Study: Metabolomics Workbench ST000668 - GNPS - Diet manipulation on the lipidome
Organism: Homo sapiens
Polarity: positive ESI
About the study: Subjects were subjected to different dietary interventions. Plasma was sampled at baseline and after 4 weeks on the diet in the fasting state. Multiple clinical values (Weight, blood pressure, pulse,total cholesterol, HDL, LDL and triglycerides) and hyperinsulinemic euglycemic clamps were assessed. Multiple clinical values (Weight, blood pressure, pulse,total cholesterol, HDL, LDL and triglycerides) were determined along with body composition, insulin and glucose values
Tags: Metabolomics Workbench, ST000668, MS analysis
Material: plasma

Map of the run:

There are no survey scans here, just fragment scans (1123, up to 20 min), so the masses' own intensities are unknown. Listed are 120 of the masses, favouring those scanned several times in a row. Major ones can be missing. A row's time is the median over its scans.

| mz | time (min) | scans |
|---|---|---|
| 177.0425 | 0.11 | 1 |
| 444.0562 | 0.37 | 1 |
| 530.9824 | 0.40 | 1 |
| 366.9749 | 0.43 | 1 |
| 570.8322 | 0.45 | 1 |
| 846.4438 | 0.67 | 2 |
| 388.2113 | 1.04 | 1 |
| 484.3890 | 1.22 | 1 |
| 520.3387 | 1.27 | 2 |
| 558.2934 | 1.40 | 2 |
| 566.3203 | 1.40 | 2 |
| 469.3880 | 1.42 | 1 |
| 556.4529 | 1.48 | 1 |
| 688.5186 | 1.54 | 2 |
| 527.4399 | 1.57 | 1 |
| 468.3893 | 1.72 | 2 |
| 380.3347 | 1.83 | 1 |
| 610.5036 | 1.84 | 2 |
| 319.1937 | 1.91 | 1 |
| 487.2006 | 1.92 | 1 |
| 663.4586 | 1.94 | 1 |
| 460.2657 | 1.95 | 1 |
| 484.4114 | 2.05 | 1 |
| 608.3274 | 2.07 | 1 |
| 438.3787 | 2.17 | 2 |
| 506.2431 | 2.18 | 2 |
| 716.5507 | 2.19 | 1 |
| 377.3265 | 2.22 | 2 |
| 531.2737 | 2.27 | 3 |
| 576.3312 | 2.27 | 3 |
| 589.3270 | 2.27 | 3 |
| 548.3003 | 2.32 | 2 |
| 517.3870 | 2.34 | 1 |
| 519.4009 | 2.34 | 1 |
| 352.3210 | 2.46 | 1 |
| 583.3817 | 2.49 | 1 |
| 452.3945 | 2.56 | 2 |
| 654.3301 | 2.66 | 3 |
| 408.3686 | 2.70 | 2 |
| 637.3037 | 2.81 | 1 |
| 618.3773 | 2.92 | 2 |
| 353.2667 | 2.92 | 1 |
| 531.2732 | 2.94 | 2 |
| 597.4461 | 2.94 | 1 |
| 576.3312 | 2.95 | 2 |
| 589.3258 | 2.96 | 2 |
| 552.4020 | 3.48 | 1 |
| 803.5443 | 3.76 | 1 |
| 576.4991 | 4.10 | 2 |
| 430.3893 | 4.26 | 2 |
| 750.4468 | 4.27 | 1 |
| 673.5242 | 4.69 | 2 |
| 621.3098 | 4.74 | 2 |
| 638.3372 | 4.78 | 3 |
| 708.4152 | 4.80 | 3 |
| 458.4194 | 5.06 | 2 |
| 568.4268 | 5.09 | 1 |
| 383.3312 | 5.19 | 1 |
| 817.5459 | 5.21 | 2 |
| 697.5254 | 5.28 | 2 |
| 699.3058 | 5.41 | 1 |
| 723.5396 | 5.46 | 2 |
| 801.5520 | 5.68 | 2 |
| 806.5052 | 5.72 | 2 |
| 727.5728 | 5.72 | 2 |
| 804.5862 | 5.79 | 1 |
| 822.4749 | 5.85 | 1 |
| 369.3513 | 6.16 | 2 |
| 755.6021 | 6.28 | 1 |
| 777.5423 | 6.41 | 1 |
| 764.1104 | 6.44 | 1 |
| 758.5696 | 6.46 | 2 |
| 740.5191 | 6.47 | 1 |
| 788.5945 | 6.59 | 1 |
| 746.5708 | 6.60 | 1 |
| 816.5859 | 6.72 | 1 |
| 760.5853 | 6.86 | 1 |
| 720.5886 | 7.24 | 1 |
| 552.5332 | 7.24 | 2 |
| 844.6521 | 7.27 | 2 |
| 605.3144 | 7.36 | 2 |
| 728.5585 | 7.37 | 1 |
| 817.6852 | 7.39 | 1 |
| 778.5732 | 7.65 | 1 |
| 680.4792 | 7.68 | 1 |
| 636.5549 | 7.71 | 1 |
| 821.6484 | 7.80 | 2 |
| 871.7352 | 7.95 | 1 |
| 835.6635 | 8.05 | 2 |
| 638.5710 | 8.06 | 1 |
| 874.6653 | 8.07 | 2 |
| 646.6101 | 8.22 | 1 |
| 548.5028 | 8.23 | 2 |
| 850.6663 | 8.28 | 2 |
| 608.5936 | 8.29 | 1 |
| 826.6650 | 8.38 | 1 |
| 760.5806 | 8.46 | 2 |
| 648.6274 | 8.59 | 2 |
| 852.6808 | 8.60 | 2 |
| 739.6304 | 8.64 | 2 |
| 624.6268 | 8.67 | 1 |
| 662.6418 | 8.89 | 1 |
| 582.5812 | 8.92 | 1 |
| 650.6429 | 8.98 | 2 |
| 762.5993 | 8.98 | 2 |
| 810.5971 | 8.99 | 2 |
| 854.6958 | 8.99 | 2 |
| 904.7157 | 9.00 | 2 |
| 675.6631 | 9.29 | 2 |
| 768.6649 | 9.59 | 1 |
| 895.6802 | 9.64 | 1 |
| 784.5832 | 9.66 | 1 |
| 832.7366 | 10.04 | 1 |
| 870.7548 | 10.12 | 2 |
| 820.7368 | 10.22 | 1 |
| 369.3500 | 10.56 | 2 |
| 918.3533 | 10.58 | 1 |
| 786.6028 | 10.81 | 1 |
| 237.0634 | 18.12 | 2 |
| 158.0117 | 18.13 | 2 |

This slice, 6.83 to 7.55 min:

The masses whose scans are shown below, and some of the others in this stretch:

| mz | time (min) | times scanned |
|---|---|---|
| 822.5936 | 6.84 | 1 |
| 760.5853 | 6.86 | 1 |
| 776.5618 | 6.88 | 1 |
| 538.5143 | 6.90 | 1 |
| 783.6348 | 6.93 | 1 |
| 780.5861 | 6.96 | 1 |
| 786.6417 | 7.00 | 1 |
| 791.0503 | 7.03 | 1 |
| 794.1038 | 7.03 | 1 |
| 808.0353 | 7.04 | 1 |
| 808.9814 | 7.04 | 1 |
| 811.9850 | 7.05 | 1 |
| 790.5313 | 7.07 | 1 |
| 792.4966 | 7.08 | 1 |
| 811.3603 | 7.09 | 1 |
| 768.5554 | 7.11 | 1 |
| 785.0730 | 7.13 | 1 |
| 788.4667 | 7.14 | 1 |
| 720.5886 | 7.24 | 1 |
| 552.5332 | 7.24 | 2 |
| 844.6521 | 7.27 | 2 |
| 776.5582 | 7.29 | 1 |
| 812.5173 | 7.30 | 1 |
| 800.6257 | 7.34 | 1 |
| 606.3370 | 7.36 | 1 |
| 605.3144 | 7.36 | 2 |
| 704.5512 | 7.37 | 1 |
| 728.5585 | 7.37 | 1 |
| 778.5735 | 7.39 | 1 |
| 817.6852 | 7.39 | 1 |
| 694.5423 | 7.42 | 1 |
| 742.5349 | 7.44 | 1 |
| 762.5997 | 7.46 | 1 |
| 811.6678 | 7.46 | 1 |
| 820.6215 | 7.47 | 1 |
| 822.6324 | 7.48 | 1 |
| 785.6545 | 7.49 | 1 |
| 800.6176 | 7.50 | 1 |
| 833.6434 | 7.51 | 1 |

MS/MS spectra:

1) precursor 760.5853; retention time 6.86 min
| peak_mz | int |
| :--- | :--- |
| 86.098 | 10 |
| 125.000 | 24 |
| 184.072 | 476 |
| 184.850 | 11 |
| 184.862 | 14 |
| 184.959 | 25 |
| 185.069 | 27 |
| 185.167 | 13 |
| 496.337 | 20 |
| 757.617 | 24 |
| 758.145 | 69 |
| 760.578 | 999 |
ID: [M+H]+ of PC 34:1, C42H82NO8P (rule-based lipid annotation).
Annotated peaks:
125.000 C2H6O4P+
184.072 C5H15NO4P+
496.337 C24H51NO7P+
760.578 precursor

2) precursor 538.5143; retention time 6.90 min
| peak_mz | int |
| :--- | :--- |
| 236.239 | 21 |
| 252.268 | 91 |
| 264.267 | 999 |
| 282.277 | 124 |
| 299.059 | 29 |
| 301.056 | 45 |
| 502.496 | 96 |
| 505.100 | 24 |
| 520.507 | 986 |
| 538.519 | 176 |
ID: Cer 18:1;O2/16:0, C34H67NO3, [M+H]+ (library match). Compound class: ceramide.
Annotated peaks:
252.268 C17H34N+
264.267 C18H34N+
282.277 C18H36NO+
502.496 C34H64NO+
520.507 C34H66NO2+
538.519 precursor

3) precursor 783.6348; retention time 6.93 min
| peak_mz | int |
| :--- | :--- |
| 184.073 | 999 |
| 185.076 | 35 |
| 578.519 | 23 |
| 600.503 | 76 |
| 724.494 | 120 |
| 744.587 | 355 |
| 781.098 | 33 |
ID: [M+H]+ of SM 40:3;O2, C45H87N2O6P (rule-based lipid annotation).
Annotated peaks:
184.073 C5H15NO4P+

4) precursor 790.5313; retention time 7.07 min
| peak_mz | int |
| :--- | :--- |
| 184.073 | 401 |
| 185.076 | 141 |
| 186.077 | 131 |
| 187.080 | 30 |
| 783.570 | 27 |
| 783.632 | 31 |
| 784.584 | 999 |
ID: Composition C43H78NNaO8P+; not identified further. This ion alone may not settle the call.

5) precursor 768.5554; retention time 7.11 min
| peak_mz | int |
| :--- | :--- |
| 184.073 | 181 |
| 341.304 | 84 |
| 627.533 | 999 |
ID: Composition C43H79NO8P+; not identified further. (p = 0.96). Likely class: Glycerophospholipids.
Annotated peaks:
184.073 C5H15NO4P+
341.304 C21H41O3+
627.533 C41H71O4+

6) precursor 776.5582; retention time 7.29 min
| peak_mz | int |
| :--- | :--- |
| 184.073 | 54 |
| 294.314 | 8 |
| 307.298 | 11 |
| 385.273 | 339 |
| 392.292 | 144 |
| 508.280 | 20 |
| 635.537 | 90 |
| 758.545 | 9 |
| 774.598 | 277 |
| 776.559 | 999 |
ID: Composition C45H79NO7P+; not identified further. (p = 0.99). Likely class: Glycerophospholipids.
Annotated peaks:
184.073 C5H15NO4P+
392.292 C20H43NO4P+
508.280 C27H43NO6P+
776.559 precursor

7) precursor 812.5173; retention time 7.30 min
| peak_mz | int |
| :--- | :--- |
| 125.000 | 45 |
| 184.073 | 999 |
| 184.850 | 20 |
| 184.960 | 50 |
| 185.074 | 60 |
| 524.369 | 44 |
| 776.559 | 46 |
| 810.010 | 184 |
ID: Formula only (level 4): ion C47H75NO8P+; adduct uncertain.
Annotated peaks:
125.000 C2H6O4P+
184.073 C5H15NO4P+

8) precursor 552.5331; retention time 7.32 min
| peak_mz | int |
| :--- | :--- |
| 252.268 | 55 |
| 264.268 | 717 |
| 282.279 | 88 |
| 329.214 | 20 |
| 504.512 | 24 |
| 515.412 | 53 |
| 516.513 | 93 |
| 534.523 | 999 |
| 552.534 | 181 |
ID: Lipid: Cer 18:1;O2/17:0 (C35H69NO3, [M+H]+).
Annotated peaks:
252.268 C17H34N+
264.268 C18H34N+
282.279 C18H36NO+
516.513 C35H66NO+
534.523 C35H68NO2+
552.534 precursor

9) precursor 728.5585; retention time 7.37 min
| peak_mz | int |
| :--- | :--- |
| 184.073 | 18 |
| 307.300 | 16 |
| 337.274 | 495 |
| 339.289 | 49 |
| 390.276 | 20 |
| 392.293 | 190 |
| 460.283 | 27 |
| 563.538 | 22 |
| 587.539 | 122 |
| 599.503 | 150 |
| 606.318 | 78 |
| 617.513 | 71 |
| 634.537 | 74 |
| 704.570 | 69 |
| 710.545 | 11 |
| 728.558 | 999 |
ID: Composition C41H79NO7P+; not identified further. (p = 1.00). Likely class: Glycerophospholipids.
Annotated peaks:
337.274 C21H37O3+
339.289 C21H39O3+
390.276 C20H41NO4P+
460.283 C23H43NO6P+
563.538 C37H71O3+
587.539 C39H71O3+
599.503 C39H67O4+
728.558 precursor

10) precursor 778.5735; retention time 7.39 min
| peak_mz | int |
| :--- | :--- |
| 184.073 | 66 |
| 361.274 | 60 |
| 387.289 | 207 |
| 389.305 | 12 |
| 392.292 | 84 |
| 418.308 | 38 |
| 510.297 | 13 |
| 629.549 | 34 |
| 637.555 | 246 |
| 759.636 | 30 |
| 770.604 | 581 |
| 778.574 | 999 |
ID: Composition C45H81NO7P+; not identified further. (p = 0.90). Likely class: Glycerophospholipids.
Annotated peaks:
184.073 C5H15NO4P+
361.274 C23H37O3+
387.289 C25H39O3+
629.549 C41H73O4+
637.555 C43H73O3+
778.574 precursor

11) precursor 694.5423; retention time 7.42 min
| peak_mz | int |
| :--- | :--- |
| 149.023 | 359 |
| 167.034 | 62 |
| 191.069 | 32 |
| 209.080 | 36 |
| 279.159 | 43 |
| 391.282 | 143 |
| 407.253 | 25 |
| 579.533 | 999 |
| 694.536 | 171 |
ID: Composition C37H77NO8P+; not identified further.

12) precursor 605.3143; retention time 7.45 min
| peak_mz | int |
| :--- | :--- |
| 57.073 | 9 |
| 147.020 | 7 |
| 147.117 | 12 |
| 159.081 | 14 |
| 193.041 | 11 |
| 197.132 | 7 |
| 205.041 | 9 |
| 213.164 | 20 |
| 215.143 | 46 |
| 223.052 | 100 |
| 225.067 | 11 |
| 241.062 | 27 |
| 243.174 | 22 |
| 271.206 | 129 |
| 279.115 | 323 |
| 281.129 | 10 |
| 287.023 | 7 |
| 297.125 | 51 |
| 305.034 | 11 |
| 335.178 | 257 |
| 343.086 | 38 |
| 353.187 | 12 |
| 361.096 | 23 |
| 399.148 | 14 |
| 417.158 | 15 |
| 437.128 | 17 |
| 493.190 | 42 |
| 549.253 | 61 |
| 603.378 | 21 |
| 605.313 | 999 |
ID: Formula C33H50O6P2, ion [M+H]+. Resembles Bis (2,4-di-tert-butylphenyl) pentaerythritol diphosphite (c1(C(C)(C)C)cc(C(C)(C)C)ccc1OP1OCC2(CO1)COP(Oc1ccc(C(C)(C)C)cc1C(C)(C)C)OC2) but not peak for peak; possibly an isomer.
Annotated peaks:
159.081 C11H11O+
213.164 C16H21+
215.143 C15H19O+
223.052 C11H12O3P+
243.174 C17H23O+
271.206 C19H27O+
279.115 C15H20O3P+
335.178 C19H28O3P+
605.313 precursor

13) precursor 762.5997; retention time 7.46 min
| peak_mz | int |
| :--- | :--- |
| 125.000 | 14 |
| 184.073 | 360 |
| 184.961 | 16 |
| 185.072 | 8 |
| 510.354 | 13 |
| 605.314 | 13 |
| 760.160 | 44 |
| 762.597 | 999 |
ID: phosphatidylcholine; PC 34:0; C42H84NO8P; [M+H]+.
Annotated peaks:
184.073 C5H15NO4P+
762.597 precursor

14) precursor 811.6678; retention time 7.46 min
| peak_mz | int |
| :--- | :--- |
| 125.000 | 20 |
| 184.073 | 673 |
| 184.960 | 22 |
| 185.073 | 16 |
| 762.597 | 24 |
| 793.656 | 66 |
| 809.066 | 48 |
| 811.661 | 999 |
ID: Lipid: SM 42:3;O2 (C47H91N2O6P, [M+H]+).
Annotated peaks:
184.073 C5H15NO4P+
793.656 C47H90N2O5P+
811.661 precursor

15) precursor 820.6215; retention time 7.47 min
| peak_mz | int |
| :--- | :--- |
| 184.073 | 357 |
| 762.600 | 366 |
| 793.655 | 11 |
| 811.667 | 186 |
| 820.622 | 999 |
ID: Level 3: PC O-40:6 | C48H86NO7P | [M+H]+.
Annotated peaks:
184.073 C5H15NO4P+
820.622 precursor

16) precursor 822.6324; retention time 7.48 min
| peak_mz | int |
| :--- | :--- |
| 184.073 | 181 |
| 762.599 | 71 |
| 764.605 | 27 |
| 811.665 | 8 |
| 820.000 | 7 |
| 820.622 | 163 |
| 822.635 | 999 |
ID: Level 3: PC O-40:5 | C48H88NO7P | [M+H]+.
Annotated peaks:
184.073 C5H15NO4P+
764.605 C46H85O6P+•
822.635 precursor

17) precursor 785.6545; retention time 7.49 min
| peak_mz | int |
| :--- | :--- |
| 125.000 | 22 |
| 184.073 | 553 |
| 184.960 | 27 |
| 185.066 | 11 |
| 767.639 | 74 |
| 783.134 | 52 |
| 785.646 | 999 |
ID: Fragments are those of a sphingomyelin. Mass fits SM 40:2;O2, C45H89N2O6P, as [M+H]+.
Annotated peaks:
125.000 C2H6O4P+
184.073 C5H15NO4P+
767.639 C45H88N2O5P+
785.646 precursor

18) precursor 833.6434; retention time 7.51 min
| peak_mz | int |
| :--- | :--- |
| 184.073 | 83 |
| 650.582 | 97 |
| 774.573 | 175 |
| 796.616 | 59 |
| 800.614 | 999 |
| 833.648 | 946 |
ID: Elutes with scan 14, and the two masses fit one molecule, C47H91N2O6P, as [M+H]+ there and [M+Na]+ here. Lipid SM 42:3;O2 (C47H91N2O6P, [M+Na]+); chains and positions are not fixed. (p = 0.93).
Annotated peaks:
774.573 C44H82NNaO6P+
833.648 precursor

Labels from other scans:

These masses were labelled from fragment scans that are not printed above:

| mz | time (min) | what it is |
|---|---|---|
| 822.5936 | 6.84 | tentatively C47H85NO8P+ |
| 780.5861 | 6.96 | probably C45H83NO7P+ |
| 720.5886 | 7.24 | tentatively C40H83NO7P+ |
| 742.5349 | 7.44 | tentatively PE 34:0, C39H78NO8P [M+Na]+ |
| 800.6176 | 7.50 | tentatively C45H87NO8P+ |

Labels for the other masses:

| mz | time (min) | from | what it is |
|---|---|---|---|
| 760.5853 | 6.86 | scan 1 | PC 34:1, C42H82NO8P [M+H]+ |
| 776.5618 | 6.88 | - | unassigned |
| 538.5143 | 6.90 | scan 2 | putatively Cer 18:1;O2/16:0, C34H67NO3 [M+H]+ |
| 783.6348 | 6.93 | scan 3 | SM 40:3;O2, C45H87N2O6P [M+H]+ |
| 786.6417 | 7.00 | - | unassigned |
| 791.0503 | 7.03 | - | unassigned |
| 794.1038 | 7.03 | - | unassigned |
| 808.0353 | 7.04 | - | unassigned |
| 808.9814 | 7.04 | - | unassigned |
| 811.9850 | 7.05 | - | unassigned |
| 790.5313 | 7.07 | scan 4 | probably C43H78NNaO8P+ |
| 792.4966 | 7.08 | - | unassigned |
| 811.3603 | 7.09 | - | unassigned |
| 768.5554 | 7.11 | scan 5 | C43H79NO8P+ |
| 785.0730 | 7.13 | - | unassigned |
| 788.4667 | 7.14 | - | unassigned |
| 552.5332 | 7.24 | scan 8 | Cer 18:1;O2/17:0, C35H69NO3 [M+H]+ |
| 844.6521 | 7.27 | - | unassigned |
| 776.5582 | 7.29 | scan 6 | C45H79NO7P+ |
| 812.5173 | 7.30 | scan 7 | C47H75NO8P+ |
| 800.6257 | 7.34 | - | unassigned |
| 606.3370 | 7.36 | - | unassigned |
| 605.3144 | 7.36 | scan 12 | tentatively Bis (2,4-di-tert-butylphenyl) pentaerythritol diphosphite or an isomer, C33H50O6P2 [M+H]+, usually a lab contaminant |
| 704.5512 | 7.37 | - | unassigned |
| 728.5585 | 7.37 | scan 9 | C41H79NO7P+ |
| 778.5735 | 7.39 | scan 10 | C45H81NO7P+ |
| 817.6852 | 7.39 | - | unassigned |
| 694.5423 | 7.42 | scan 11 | probably C37H77NO8P+ |
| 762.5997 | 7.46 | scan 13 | PC 34:0, C42H84NO8P [M+H]+ |
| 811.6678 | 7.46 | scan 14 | SM 42:3;O2, C47H91N2O6P [M+H]+ |
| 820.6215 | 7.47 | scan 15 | PC O-40:6, C48H86NO7P [M+H]+ |
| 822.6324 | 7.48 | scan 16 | PC O-40:5, C48H88NO7P [M+H]+ |
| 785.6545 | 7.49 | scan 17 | SM 40:2;O2, C45H89N2O6P [M+H]+ |
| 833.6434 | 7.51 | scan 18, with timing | probably [M+Na]+ of the molecule that gives 811.6678 (SM 42:3;O2) |

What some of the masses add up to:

- At 7.46 min, 2 masses probably come from one molecule, SM 42:3;O2 (C47H91N2O6P): 811.6678 [M+H]+ and 833.6434 [M+Na]+.